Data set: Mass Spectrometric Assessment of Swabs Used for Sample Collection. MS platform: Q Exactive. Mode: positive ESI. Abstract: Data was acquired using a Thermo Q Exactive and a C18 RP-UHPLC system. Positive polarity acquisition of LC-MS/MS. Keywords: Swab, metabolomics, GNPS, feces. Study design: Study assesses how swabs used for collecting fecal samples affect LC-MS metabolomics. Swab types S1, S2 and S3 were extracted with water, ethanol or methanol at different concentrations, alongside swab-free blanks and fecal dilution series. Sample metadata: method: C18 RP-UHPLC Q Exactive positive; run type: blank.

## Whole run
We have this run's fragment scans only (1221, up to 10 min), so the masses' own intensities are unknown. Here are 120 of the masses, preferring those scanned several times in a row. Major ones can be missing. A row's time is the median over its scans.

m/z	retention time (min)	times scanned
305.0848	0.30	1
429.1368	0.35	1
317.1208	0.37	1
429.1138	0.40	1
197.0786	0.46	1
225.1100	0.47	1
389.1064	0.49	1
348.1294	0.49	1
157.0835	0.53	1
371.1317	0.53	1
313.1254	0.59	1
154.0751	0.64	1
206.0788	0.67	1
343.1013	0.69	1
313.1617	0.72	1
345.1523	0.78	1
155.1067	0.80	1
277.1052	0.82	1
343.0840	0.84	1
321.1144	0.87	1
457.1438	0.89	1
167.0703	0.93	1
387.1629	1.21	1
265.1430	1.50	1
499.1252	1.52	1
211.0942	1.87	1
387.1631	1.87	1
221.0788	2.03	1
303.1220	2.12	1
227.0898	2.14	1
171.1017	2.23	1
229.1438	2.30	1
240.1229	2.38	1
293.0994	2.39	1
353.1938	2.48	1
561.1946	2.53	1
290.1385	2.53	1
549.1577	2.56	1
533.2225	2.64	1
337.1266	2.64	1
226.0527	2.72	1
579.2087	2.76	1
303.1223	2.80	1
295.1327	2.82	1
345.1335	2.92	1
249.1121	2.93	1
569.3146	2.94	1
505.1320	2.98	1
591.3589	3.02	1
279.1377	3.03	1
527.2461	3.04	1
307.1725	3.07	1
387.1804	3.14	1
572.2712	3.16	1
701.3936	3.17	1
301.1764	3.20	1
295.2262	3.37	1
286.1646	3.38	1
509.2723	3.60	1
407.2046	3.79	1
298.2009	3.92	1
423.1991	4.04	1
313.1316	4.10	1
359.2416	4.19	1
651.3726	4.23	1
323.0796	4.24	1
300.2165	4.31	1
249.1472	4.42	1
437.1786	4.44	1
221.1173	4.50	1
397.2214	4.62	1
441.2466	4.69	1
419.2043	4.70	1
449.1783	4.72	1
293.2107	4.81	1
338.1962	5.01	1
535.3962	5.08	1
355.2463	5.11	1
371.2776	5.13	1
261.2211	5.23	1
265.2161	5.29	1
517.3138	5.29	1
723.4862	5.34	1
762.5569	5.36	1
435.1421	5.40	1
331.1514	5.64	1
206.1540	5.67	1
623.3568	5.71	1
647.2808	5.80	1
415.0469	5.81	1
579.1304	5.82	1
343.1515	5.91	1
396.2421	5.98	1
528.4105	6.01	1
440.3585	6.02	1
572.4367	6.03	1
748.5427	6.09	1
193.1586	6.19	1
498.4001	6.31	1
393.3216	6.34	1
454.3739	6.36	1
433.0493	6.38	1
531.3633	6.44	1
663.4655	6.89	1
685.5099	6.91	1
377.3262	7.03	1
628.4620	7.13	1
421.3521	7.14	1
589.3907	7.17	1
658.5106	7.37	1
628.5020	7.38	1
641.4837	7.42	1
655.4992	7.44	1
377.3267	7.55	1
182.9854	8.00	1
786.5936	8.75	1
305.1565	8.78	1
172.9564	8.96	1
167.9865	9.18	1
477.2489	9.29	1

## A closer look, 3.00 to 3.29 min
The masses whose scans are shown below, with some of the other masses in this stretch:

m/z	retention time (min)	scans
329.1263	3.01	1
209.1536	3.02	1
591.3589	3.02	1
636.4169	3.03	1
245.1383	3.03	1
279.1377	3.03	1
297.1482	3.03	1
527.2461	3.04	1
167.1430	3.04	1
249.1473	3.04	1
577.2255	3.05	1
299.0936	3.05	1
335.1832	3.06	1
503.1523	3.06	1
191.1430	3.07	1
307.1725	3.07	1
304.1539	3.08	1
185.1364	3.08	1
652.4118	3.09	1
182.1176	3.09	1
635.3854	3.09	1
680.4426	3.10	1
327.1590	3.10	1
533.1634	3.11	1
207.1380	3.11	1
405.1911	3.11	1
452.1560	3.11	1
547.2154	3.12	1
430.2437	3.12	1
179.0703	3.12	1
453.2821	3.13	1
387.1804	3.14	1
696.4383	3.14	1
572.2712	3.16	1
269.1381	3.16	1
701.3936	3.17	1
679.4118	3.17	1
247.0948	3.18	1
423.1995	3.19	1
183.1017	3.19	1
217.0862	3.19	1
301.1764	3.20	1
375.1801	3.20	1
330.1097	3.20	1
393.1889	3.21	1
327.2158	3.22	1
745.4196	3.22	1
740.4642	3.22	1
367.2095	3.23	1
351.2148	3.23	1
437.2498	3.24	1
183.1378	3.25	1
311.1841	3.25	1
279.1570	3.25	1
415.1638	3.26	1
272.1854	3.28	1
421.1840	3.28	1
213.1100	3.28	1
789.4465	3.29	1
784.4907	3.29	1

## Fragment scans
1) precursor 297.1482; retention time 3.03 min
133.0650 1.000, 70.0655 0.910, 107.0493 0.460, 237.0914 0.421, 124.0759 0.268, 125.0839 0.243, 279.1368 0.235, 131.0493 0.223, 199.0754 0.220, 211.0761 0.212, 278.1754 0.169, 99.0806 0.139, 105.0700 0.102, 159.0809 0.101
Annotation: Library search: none. Formula: undetermined. Low-mass fragments fit 124.0759 C7H10NO+, 107.0493 C7H7O+, 105.0700 C8H9+, 99.0806 C6H11O+, 70.0655 C4H8N+. Commonly read as 70.0655 (proline immonium), though other structures fit.

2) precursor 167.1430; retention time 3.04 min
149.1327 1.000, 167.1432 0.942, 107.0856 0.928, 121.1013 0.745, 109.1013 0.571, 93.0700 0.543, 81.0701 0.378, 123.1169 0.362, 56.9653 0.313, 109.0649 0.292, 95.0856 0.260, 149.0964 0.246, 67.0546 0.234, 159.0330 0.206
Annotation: Composition C11H19O+; not identified further.
Peak assignments:
- 67.0546 = C5H7+ loss of C6H12O
- 81.0701 = C6H9+ loss of C5H10O
- 93.0700 = C7H9+ loss of C4H10O
- 95.0856 = C7H11+ loss of C4H8O
- 107.0856 = C8H11+ loss of C3H8O
- 109.0649 = C7H9O+ loss of C4H10
- 109.1013 = C8H13+ loss of C3H6O
- 121.1013 = C9H13+ loss of C2H6O
- 123.1169 = C9H15+ loss of C2H4O
- 149.1327 = C11H17+ loss of H2O
- 167.1432 = precursor

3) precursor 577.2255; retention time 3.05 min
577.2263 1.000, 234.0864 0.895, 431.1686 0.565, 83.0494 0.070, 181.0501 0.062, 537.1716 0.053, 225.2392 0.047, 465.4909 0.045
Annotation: Tentative composition C27H38NaO12+.
Peak assignments:
- 83.0494 = C5H7O+
- 181.0501 = C9H9O4+
- 234.0864 = C11H15NaO4+•
- 431.1686 = C21H28NaO8+ loss of C6H10O4
- 577.2263 = precursor
Candidates for C27H38O12 [M+Na]+, with the chance of each:
- COc1cc(C(O)C(CO)Oc2c(OC)cc(CCCO)cc2OC)ccc1OC1OC(C)C(O)C(O)C1O, p=0.26
- COc1cc(C(O)C(CO)Oc2c(CO)cc(CCCO)cc2OC)ccc1OC1OC(C)C(O)C(O)C1O, p=0.09
- none of these, p=0.65

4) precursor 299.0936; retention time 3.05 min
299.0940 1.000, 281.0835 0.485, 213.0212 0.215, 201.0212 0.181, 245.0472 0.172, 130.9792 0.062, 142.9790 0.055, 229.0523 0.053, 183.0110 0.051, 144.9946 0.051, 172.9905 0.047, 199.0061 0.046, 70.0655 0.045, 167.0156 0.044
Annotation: Likely iron adduct ion: FeC13H23O4+.

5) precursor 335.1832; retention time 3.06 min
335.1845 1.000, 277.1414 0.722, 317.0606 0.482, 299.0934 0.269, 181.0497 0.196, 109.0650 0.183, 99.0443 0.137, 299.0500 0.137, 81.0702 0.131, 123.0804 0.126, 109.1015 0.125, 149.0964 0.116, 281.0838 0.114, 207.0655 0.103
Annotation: C17H28NaO5+; most likely C17H28O5 as [M+Na]+. No structure assigned.
Peak assignments:
- 81.0702 = C6H9+
- 99.0443 = C5H7O2+
- 109.0650 = C7H9O+
- 109.1015 = C8H13+
- 123.0804 = C8H11O+
- 149.0964 = C10H13O+ loss of C7H15NaO4
- 181.0497 = C9H9O4+
- 277.1414 = C14H22NaO4+ loss of C3H6O
- 335.1845 = precursor

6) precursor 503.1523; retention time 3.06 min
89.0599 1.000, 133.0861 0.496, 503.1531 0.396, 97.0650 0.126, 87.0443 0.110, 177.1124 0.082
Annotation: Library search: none. Tentative formulas, best first: C18H32O14P+, score 0.37; C23H28NaO11+, score 0.29; C25H27O11+, score 0.24. Low-mass fragments fit 133.0861 C6H13O3+, 97.0650 C6H9O+, 89.0599 C4H9O2+, 87.0443 C4H7O2+. Commonly read as 133.0861 (polyethylene glycol unit), 89.0599 (polyethylene glycol unit), though other structures fit.

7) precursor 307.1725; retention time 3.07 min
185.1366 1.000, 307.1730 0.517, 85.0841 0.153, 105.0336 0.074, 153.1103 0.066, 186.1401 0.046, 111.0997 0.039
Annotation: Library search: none. Tentative formulas, best first: C18H27O2S+, score 0.47.

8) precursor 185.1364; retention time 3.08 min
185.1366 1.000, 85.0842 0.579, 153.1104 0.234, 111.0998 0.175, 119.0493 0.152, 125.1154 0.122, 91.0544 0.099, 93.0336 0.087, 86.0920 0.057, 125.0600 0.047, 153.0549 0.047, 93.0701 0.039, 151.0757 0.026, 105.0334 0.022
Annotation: Tentative composition C10H18NO2+. The selected precursor is its M+1 isotope peak.

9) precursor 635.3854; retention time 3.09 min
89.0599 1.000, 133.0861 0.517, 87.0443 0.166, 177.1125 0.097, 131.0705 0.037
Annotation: [M+H]+ of C28H58O15; probably HO-PEG14-OH, OCCOCCOCCOCCOCCOCCOCCOCCOCCOCCOCCOCCOCCOCCO or a near isomer. Class: Organooxygen compounds.
Peak assignments:
- 87.0443 = C4H7O2+
- 89.0599 = C4H9O2+
- 133.0861 = C6H13O3+
- 177.1125 = C8H17O4+
Candidates for C28H58O15 [M+H]+, with the chance of each:
- HO-PEG14-OH, OCCOCCOCCOCCOCCOCCOCCOCCOCCOCCOCCOCCOCCOCCO, p=0.42
- none of these, p=0.58

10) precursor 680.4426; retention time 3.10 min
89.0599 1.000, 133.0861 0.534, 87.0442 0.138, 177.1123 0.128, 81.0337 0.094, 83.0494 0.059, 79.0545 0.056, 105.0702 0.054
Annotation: Tentatively OCCOCCOCCOCCOCCOCCOCCCCOCCOCCOCCOCCOCCOCCOCCO or a related isomer (C30H62O15, [M+NH4]+). Class: Organooxygen compounds.
Peak assignments:
- 79.0545 = C6H7+
- 81.0337 = C5H5O+
- 83.0494 = C5H7O+
- 87.0442 = C4H7O2+
- 89.0599 = C4H9O2+
- 105.0702 = C8H9+
- 133.0861 = C6H13O3+
- 177.1123 = C8H17O4+

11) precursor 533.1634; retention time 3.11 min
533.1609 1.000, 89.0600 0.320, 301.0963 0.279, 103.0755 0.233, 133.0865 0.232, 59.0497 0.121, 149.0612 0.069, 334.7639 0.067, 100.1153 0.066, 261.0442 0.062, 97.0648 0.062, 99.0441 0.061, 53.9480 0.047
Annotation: C24H30NaO12+; most likely C24H30O12 as [M+Na]+. No structure assigned. This scan alone may not settle the call.
Peak assignments:
- 59.0497 = C3H7O+
- 89.0600 = C4H9O2+
- 97.0648 = C6H9O+
- 99.0441 = C5H7O2+
- 103.0755 = C5H11O2+
- 133.0865 = C6H13O3+
- 533.1609 = precursor

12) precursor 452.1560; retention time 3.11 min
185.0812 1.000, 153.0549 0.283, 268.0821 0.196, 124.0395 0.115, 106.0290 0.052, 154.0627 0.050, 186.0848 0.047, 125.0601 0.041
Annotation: C21H26NO10+; most likely C21H25NO10 as [M+H]+. No structure assigned.
Peak assignments:
- 106.0290 = C6H4NO+
- 124.0395 = C6H6NO2+
- 125.0601 = C7H9O2+
- 153.0549 = C8H9O3+
- 185.0812 = C9H13O4+
- 268.0821 = C12H14NO6+ loss of C9H12O4
Candidates for C21H25NO10 [M+H]+, with the chance of each:
- COc1cc(OC2OC(COC(=O)c3cccnc3)C(O)C(O)C2O)cc(OC)c1OC (in silico), p=0.22
- none of these, p=0.78

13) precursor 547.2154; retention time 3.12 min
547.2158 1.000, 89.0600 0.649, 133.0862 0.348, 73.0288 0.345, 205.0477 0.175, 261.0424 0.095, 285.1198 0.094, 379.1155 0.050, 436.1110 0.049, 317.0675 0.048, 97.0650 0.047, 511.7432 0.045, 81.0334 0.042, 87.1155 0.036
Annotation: Tentative composition C26H36NaO11+.
Peak assignments:
- 73.0288 = C3H5O2+
- 81.0334 = C5H5O+
- 89.0600 = C4H9O2+
- 97.0650 = C6H9O+
- 133.0862 = C6H13O3+
- 205.0477 = C9H10NaO4+
- 285.1198 = C10H21O9+
- 317.0675 = C16H13O7+
- 547.2158 = precursor

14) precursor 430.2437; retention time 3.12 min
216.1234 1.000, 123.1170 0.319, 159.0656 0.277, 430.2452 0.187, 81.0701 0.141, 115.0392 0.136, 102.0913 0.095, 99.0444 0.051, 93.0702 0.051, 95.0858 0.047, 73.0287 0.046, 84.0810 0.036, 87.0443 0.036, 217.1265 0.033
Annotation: [M+H]+ of C21H35NO8, probably COC(=O)CCC(=O)OCCN1C(C)(C)CC(OC(=O)CCC(=O)OC)CC1(C)C. Class: Carboxylic acids and derivatives.
Peak assignments:
- 73.0287 = C3H5O2+
- 81.0701 = C6H9+
- 93.0702 = C7H9+
- 95.0858 = C7H11+
- 99.0444 = C5H7O2+
- 102.0913 = C5H12NO+
- 115.0392 = C5H7O3+ (piece *C(=O)CCC(=O)OC)
- 123.1170 = C9H15+
- 159.0656 = C7H11O4+ (piece *CCOC(=O)CCC(=O)OC)
- 216.1234 = C10H18NO4+
- 430.2452 = precursor
Candidates for C21H35NO8 [M+H]+, with the chance of each:
- COC(=O)CCC(=O)OCCN1C(C)(C)CC(OC(=O)CCC(=O)OC)CC1(C)C, p=0.76
- none of these, p=0.24

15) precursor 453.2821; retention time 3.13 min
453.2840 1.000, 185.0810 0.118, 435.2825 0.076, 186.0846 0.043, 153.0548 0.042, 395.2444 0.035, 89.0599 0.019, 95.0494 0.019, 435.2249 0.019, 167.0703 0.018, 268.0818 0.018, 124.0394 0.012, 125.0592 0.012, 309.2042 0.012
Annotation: Tentative composition C23H42NaO7+.
Peak assignments:
- 89.0599 = C4H9O2+
- 95.0494 = C6H7O+
- 125.0592 = C7H9O2+
- 153.0548 = C8H9O3+
- 167.0703 = C9H11O3+
- 185.0810 = C9H13O4+
- 309.2042 = C16H30NaO4+ loss of C7H12O3
- 453.2840 = precursor

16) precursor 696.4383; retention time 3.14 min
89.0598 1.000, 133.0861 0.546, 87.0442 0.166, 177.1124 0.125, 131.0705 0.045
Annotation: [M+NH4]+ of C30H62O16, probably HO-PEG15-OH, OCCOCCOCCOCCOCCOCCOCCOCCOCCOCCOCCOCCOCCOCCOCCO.
Peak assignments:
- 87.0442 = C4H7O2+
- 89.0598 = C4H9O2+ (piece *CCOCCO)
- 131.0705 = C6H11O3+
- 133.0861 = C6H13O3+ (piece *CCOCCOCCO)
- 177.1124 = C8H17O4+ (piece *CCOCCOCCOCCO)
Candidates for C30H62O16 [M+NH4]+, with the chance of each:
- HO-PEG15-OH, OCCOCCOCCOCCOCCOCCOCCOCCOCCOCCOCCOCCOCCOCCOCCO, p=0.74
- none of these, p=0.26

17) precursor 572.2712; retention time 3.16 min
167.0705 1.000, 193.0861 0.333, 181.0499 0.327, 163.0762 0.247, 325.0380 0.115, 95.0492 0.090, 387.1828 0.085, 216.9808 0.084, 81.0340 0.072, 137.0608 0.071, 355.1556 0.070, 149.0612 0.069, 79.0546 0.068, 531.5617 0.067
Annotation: C27H42NO12+; most likely C27H38O12 as [M+NH4]+. No structure assigned. Class: Lignan glycosides.
Peak assignments:
- 79.0546 = C6H7+
- 81.0340 = C5H5O+
- 95.0492 = C6H7O+
- 137.0608 = C8H9O2+
- 163.0762 = C10H11O2+
- 167.0705 = C9H11O3+
- 181.0499 = C9H9O4+
- 193.0861 = C11H13O3+
Candidates for C27H38O12 [M+NH4]+, with the chance of each:
- Ssioriside, COc1cc(CC(CO)C(COC2OCC(O)C(O)C2O)Cc2cc(OC)c(O)c(OC)c2)cc(OC)c1O, p=0.35
- none of these, p=0.65

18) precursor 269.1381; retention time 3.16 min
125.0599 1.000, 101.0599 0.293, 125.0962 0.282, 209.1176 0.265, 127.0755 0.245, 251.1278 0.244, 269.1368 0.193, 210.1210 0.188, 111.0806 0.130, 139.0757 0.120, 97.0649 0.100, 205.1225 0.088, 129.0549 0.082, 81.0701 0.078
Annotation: Composition C14H21O5+; not identified further.
Peak assignments:
- 81.0701 = C6H9+ loss of C8H12O5
- 97.0649 = C6H9O+ loss of C8H12O4
- 101.0599 = C5H9O2+ loss of C9H12O3
- 111.0806 = C7H11O+ loss of C7H10O4
- 125.0599 = C7H9O2+ loss of C7H12O3
- 125.0962 = C8H13O+ loss of C6H8O4
- 127.0755 = C7H11O2+ loss of C7H10O3
- 129.0549 = C6H9O3+ loss of C8H12O2
- 139.0757 = C8H11O2+ loss of C6H10O3
- 205.1225 = C13H17O2+ loss of CH2O2 + H2O
- 209.1176 = C12H17O3+ loss of C2H4O2
- 251.1278 = C14H19O4+ loss of H2O
- 269.1368 = precursor

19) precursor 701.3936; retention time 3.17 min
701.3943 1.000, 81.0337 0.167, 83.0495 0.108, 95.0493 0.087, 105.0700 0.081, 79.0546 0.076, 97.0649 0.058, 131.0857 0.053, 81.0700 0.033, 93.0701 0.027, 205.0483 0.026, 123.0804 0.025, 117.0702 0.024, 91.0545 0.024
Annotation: Appears at about the same time as scan 16, and the two masses fit one molecule, C30H62O16, as [M+NH4]+ there and [M+Na]+ here. [M+Na]+ of C30H62O16; probably HO-PEG15-OH, OCCOCCOCCOCCOCCOCCOCCOCCOCCOCCOCCOCCOCCOCCOCCO or a near isomer. This ion alone may not settle the call.
Peak assignments:
- 79.0546 = C6H7+
- 81.0337 = C5H5O+
- 81.0700 = C6H9+
- 83.0495 = C5H7O+
- 91.0545 = C7H7+
- 93.0701 = C7H9+
- 95.0493 = C6H7O+
- 97.0649 = C6H9O+
- 105.0700 = C8H9+
- 117.0702 = C9H9+
- 123.0804 = C8H11O+
- 131.0857 = C10H11+
- 701.3943 = precursor

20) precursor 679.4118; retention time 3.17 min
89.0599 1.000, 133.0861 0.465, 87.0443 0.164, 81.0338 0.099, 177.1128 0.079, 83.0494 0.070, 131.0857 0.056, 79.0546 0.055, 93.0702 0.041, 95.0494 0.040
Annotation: Appears at about the same time as scan 16, and the two masses fit one molecule, C30H62O16, as [M+NH4]+ there and [M+H]+ here. [M+H]+ of C30H62O16; best candidate, uncertain: HO-PEG15-OH, OCCOCCOCCOCCOCCOCCOCCOCCOCCOCCOCCOCCOCCOCCOCCO.
Peak assignments:
- 79.0546 = C6H7+
- 81.0338 = C5H5O+
- 83.0494 = C5H7O+
- 87.0443 = C4H7O2+
- 89.0599 = C4H9O2+
- 93.0702 = C7H9+
- 95.0494 = C6H7O+
- 131.0857 = C10H11+
- 133.0861 = C6H13O3+
- 177.1128 = C8H17O4+
Candidates for C30H62O16 [M+H]+, with the chance of each:
- HO-PEG15-OH, OCCOCCOCCOCCOCCOCCOCCOCCOCCOCCOCCOCCOCCOCCOCCO, p=0.56
- none of these, p=0.44

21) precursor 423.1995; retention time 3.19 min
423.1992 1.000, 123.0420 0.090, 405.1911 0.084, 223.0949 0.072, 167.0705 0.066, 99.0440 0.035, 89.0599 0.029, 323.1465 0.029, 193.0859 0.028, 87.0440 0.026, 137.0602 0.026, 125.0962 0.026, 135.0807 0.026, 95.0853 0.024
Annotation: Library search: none. Formula: undetermined. Low-mass fragments fit 135.0807 C9H11O+, 125.0962 C8H13O+, 95.0853 C7H11+, 89.0599 C4H9O2+, 87.0440 C4H7O2+. Commonly read as 89.0599 (polyethylene glycol unit), though other structures fit.

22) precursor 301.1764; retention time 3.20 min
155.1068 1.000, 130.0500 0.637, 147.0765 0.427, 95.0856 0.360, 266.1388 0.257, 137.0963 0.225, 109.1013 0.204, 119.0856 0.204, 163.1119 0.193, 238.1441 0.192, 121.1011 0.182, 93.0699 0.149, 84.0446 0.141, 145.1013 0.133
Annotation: C14H25N2O5+; most likely C14H24N2O5 as [M+H]+. No structure assigned.
Peak assignments:
- 84.0446 = C4H6NO+
- 93.0699 = C7H9+
- 95.0856 = C7H11+
- 109.1013 = C8H13+ loss of C6H12N2O5
- 119.0856 = C9H11+ loss of C5H14N2O5
- 121.1011 = C9H13+ loss of C5H12N2O5
- 130.0500 = C5H8NO3+ loss of C9H17NO2
- 137.0963 = C9H13O+ loss of C5H12N2O4
- 145.1013 = C11H13+
- 147.0765 = C5H11N2O3+ loss of C9H14O2
- 155.1068 = C9H15O2+ loss of C5H10N2O3
- 163.1119 = C11H15O+ loss of C3H10N2O4
- 238.1441 = C13H20NO3+ loss of CH5NO2
- 266.1388 = C14H20NO4+ loss of H2O + NH3

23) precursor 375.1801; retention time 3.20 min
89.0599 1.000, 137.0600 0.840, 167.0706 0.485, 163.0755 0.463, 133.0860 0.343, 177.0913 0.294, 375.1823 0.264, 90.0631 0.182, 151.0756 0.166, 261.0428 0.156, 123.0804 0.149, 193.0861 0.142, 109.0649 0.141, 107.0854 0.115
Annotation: C21H27O6+; most likely C21H26O6 as [M+H]+. No structure assigned.
Peak assignments:
- 107.0854 = C8H11+
- 109.0649 = C7H9O+
- 123.0804 = C8H11O+
- 137.0600 = C8H9O2+
- 151.0756 = C9H11O2+
- 163.0755 = C10H11O2+
- 167.0706 = C9H11O3+
- 177.0913 = C11H13O2+ loss of C10H14O4
- 193.0861 = C11H13O3+ loss of C10H14O3
- 375.1823 = precursor

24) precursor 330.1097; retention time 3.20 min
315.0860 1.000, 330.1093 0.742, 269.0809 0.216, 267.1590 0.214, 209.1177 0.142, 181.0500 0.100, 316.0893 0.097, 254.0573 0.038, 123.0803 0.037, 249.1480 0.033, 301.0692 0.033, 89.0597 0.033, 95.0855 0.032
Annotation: Likely metal adduct ion.

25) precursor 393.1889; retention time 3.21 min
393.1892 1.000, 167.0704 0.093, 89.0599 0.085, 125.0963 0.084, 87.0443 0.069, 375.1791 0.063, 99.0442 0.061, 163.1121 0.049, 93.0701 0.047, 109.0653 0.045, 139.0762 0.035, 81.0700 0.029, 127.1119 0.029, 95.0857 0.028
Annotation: Composition C21H29O7+; not identified further. This ion alone may not settle the call.
Peak assignments:
- 81.0700 = C6H9+
- 87.0443 = C4H7O2+
- 89.0599 = C4H9O2+
- 93.0701 = C7H9+
- 95.0857 = C7H11+
- 99.0442 = C5H7O2+
- 109.0653 = C7H9O+
- 125.0963 = C8H13O+
- 127.1119 = C8H15O+
- 139.0762 = C8H11O2+
- 163.1121 = C11H15O+
- 167.0704 = C9H11O3+
- 375.1791 = C21H27O6+ loss of H2O
- 393.1892 = precursor

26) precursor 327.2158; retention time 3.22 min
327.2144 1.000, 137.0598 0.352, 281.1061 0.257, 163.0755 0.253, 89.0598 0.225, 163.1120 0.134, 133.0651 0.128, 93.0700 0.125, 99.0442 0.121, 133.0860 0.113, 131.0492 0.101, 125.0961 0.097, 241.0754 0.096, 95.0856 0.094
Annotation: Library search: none. Formula: undetermined. Low-mass fragments fit 163.1120 C11H15O+, 133.0860 C6H13O3+, 99.0442 C5H7O2+, 95.0856 C7H11+, 93.0700 C7H9+, 89.0598 C4H9O2+. Commonly read as 133.0860 (polyethylene glycol unit), 89.0598 (polyethylene glycol unit), though other structures fit.

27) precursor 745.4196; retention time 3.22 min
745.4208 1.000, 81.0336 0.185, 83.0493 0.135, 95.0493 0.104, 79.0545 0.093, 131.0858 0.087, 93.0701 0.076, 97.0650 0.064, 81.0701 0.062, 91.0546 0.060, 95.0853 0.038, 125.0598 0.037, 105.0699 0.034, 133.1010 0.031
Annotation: [M+Na]+ of C32H66O17, probably HO-PEG16-OH, OCCOCCOCCOCCOCCOCCOCCOCCOCCOCCOCCOCCOCCOCCOCCOCCO. This ion alone may not settle the call.
Peak assignments:
- 79.0545 = C6H7+
- 81.0336 = C5H5O+
- 81.0701 = C6H9+
- 83.0493 = C5H7O+
- 91.0546 = C7H7+
- 93.0701 = C7H9+
- 95.0493 = C6H7O+
- 95.0853 = C7H11+
- 97.0650 = C6H9O+
- 105.0699 = C8H9+
- 125.0598 = C7H9O2+
- 131.0858 = C10H11+
- 133.1010 = C10H13+
- 745.4208 = precursor

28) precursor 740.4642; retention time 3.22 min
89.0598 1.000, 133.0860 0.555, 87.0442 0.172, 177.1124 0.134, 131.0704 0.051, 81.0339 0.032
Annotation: Comes out with scan 27, and the two masses fit one molecule, C32H66O17, as [M+Na]+ there and [M+NH4]+ here. [M+NH4]+ of C32H66O17, probably HO-PEG16-OH, OCCOCCOCCOCCOCCOCCOCCOCCOCCOCCOCCOCCOCCOCCOCCOCCO. Class: Organooxygen compounds.
Peak assignments:
- 87.0442 = C4H7O2+
- 89.0598 = C4H9O2+ (piece *CCOCCO)
- 131.0704 = C6H11O3+
- 133.0860 = C6H13O3+ (piece *CCOCCOCCO)
- 177.1124 = C8H17O4+ (piece *CCOCCOCCOCCO)
Candidates for C32H66O17 [M+NH4]+, with the chance of each:
- HO-PEG16-OH, OCCOCCOCCOCCOCCOCCOCCOCCOCCOCCOCCOCCOCCOCCOCCOCCO, p=0.84
- none of these, p=0.16

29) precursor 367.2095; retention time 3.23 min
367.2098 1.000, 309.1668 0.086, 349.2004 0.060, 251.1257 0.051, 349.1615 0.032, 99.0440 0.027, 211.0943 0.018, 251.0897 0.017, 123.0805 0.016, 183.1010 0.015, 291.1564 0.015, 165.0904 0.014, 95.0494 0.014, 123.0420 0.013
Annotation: C18H32NaO6+; most likely C18H32O6 as [M+Na]+. No structure assigned.
Peak assignments:
- 95.0494 = C6H7O+
- 99.0440 = C5H7O2+
- 123.0420 = C5H8NaO2+
- 123.0805 = C8H11O+
- 165.0904 = C10H13O2+
- 183.1010 = C10H15O3+ loss of C8H17NaO3
- 211.0943 = C9H16NaO4+ loss of C9H16O2
- 251.0897 = C11H16NaO5+ loss of C7H16O
- 251.1257 = C12H20NaO4+ loss of C6H12O2
- 291.1564 = C15H24NaO4+ loss of C3H8O2
- 309.1668 = C15H26NaO5+ loss of C3H6O
- 349.2004 = C18H30NaO5+ loss of H2O
- 367.2098 = precursor

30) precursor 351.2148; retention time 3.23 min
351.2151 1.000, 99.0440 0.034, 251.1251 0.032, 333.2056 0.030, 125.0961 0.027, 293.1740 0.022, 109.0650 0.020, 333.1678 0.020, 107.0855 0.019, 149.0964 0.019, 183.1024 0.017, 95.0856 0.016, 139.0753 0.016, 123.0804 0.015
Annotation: Composition C20H31O5+; not identified further. This scan alone may not settle the call.
Peak assignments:
- 95.0856 = C7H11+
- 99.0440 = C5H7O2+
- 107.0855 = C8H11+
- 109.0650 = C7H9O+
- 123.0804 = C8H11O+
- 125.0961 = C8H13O+
- 139.0753 = C8H11O2+
- 149.0964 = C10H13O+
- 183.1024 = C10H15O3+ loss of C10H16O2
- 293.1740 = C17H25O4+ loss of C3H6O
- 333.2056 = C20H29O4+ loss of H2O
- 351.2151 = precursor

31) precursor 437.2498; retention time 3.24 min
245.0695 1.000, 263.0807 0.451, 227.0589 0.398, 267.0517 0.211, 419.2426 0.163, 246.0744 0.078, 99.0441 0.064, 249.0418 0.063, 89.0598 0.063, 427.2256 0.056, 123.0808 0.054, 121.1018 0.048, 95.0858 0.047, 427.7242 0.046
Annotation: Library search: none. Formula: undetermined. Low-mass fragments fit 123.0808 C8H11O+, 99.0441 C5H7O2+, 89.0598 C4H9O2+.

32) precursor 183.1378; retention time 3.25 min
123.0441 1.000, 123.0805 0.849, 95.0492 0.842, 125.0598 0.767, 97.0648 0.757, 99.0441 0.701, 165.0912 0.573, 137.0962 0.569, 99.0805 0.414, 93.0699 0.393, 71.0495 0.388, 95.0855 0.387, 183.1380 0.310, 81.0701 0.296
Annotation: Composition C11H19O2+; not identified further.
Peak assignments:
- 71.0495 = C4H7O+ loss of C7H12O
- 81.0701 = C6H9+ loss of C5H10O2
- 93.0699 = C7H9+ loss of C4H10O2
- 95.0492 = C6H7O+ loss of C5H12O
- 95.0855 = C7H11+ loss of C4H8O2
- 97.0648 = C6H9O+ loss of C5H10O
- 99.0441 = C5H7O2+ loss of C6H12
- 99.0805 = C6H11O+ loss of C5H8O
- 123.0805 = C8H11O+ loss of C3H8O
- 125.0598 = C7H9O2+ loss of C4H10
- 137.0962 = C9H13O+ loss of C2H6O
- 183.1380 = precursor

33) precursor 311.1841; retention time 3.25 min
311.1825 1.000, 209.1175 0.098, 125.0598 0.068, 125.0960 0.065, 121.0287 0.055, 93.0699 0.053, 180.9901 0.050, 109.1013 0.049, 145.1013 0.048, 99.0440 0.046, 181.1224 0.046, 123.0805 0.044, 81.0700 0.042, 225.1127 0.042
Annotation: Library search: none. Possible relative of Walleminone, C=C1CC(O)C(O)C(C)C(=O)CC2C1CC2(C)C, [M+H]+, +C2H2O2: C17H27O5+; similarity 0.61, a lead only. Tentative formulas, best first: C17H27O5+, score 0.80. Under C17H27O5+: assigned product ions: 225.1127 C12H17O4+, 209.1175 C12H17O3+, 181.1224 C11H17O2+, 145.1013 C11H13+, 125.0960 C8H13O+, 125.0598 C7H9O2+, 123.0805 C8H11O+, 121.0287 C7H5O2+, 109.1013 C8H13+, 99.0440 C5H7O2+, 93.0699 C7H9+, 81.0700 C6H9+.

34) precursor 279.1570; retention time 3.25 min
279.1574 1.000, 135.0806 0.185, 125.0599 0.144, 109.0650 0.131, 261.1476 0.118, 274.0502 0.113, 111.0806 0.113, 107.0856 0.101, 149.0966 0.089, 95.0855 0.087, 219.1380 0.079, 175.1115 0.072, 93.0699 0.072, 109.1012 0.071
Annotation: Composition C14H24NaO4+; not identified further. This ion alone may not settle the call.
Peak assignments:
- 93.0699 = C7H9+ loss of C7H15NaO4
- 95.0855 = C7H11+ loss of C7H13NaO4
- 107.0856 = C8H11+ loss of C6H13NaO4
- 109.0650 = C7H9O+ loss of C7H15NaO3
- 109.1012 = C8H13+ loss of C6H11NaO4
- 111.0806 = C7H11O+ loss of C7H13NaO3
- 125.0599 = C7H9O2+ loss of C7H15NaO2
- 135.0806 = C9H11O+
- 149.0966 = C10H13O+
- 175.1115 = C12H15O+
- 219.1380 = C14H19O2+
- 261.1476 = C14H22NaO3+ loss of H2O
- 279.1574 = precursor

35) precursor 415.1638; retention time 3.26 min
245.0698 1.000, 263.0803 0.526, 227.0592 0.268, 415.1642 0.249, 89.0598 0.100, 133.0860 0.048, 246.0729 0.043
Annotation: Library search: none. Tentative formulas, best first: C17H27N4O6S+, score 0.11. Low-mass fragments fit 89.0598 C4H9O2+.

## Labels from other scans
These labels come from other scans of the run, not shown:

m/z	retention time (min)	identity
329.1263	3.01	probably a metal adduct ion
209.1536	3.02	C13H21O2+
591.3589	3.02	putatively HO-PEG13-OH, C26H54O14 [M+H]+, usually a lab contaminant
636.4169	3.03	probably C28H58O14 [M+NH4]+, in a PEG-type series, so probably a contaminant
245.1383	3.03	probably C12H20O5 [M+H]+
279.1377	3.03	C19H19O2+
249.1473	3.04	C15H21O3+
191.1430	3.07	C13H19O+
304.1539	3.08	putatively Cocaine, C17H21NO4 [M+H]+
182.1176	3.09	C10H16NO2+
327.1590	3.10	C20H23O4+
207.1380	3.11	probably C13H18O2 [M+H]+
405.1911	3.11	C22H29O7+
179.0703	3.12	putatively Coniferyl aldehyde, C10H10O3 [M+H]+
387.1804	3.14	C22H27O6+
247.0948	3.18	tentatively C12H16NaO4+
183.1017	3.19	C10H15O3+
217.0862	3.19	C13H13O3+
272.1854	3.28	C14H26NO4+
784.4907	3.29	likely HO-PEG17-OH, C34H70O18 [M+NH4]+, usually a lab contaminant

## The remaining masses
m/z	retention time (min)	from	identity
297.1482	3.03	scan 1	unknown
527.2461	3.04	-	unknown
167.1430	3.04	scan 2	C11H19O+
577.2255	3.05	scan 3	tentatively C27H38NaO12+
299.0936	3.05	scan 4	probably an iron adduct ion
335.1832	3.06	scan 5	probably C17H28O5 [M+Na]+
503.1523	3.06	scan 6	unknown
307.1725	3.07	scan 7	unknown
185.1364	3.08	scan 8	perhaps an isotope peak of C10H18NO2+
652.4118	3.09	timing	probably [M+NH4]+ of the molecule that gives 635.3854 (likely HO-PEG14-OH or an isomer), usually a lab contaminant
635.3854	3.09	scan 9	likely HO-PEG14-OH or an isomer, C28H58O15 [M+H]+, usually a lab contaminant
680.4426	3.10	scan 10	tentatively OCCOCCOCCOCCOCCOCCOCCCCOCCOCCOCCOCCOCCOCCOCCO or an isomer, C30H62O15 [M+NH4]+, usually a lab contaminant
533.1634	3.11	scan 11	probably C24H30O12 [M+Na]+
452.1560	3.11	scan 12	probably C21H25NO10 [M+H]+
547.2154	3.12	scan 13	tentatively C26H36NaO11+
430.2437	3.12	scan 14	likely COC(=O)CCC(=O)OCCN1C(C)(C)CC(OC(=O)CCC(=O)OC)CC1(C)C, C21H35NO8 [M+H]+, usually a lab contaminant
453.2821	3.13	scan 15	tentatively C23H42NaO7+
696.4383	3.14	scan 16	likely HO-PEG15-OH, C30H62O16 [M+NH4]+, usually a lab contaminant
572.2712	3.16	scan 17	probably C27H38O12 [M+NH4]+
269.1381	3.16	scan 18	C14H21O5+
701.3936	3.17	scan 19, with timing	probably [M+Na]+ of the molecule that gives 696.4383 (likely HO-PEG15-OH), usually a lab contaminant
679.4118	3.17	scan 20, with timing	probably [M+H]+ of the molecule that gives 696.4383 (likely HO-PEG15-OH), usually a lab contaminant
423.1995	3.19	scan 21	unknown
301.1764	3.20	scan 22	probably C14H24N2O5 [M+H]+
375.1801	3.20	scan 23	probably C21H26O6 [M+H]+
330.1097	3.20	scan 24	probably a metal adduct ion
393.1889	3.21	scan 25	probably C21H29O7+
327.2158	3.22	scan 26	unknown
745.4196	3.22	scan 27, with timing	probably [M+Na]+ of the molecule that gives 740.4642 (likely HO-PEG16-OH), usually a lab contaminant
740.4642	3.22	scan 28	likely HO-PEG16-OH, C32H66O17 [M+NH4]+, usually a lab contaminant
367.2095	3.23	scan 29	probably C18H32O6 [M+Na]+
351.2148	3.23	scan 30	probably C20H31O5+
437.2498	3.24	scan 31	unknown
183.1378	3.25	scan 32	C11H19O2+
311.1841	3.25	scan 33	unknown
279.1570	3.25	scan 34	probably C14H24NaO4+
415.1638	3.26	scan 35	unknown
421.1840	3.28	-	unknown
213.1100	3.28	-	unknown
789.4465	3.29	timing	probably [M+Na]+ of the molecule that gives 784.4907 (likely HO-PEG17-OH), usually a lab contaminant

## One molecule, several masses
- At 3.09 min, 2 masses probably come from one molecule, likely HO-PEG14-OH or an isomer (C28H58O15), usually a lab contaminant: 635.3854 [M+H]+ and 652.4118 [M+NH4]+.
- At 3.14 min, 3 masses probably come from one molecule, likely HO-PEG15-OH (C30H62O16), usually a lab contaminant: 696.4383 [M+NH4]+, 679.4118 [M+H]+ and 701.3936 [M+Na]+.
- At 3.22 min, 2 masses probably come from one molecule, likely HO-PEG16-OH (C32H66O17), usually a lab contaminant: 740.4642 [M+NH4]+ and 745.4196 [M+Na]+.
- At 3.29 min, 2 masses probably come from one molecule, likely HO-PEG17-OH (C34H70O18), usually a lab contaminant: 784.4907 [M+NH4]+ and 789.4465 [M+Na]+.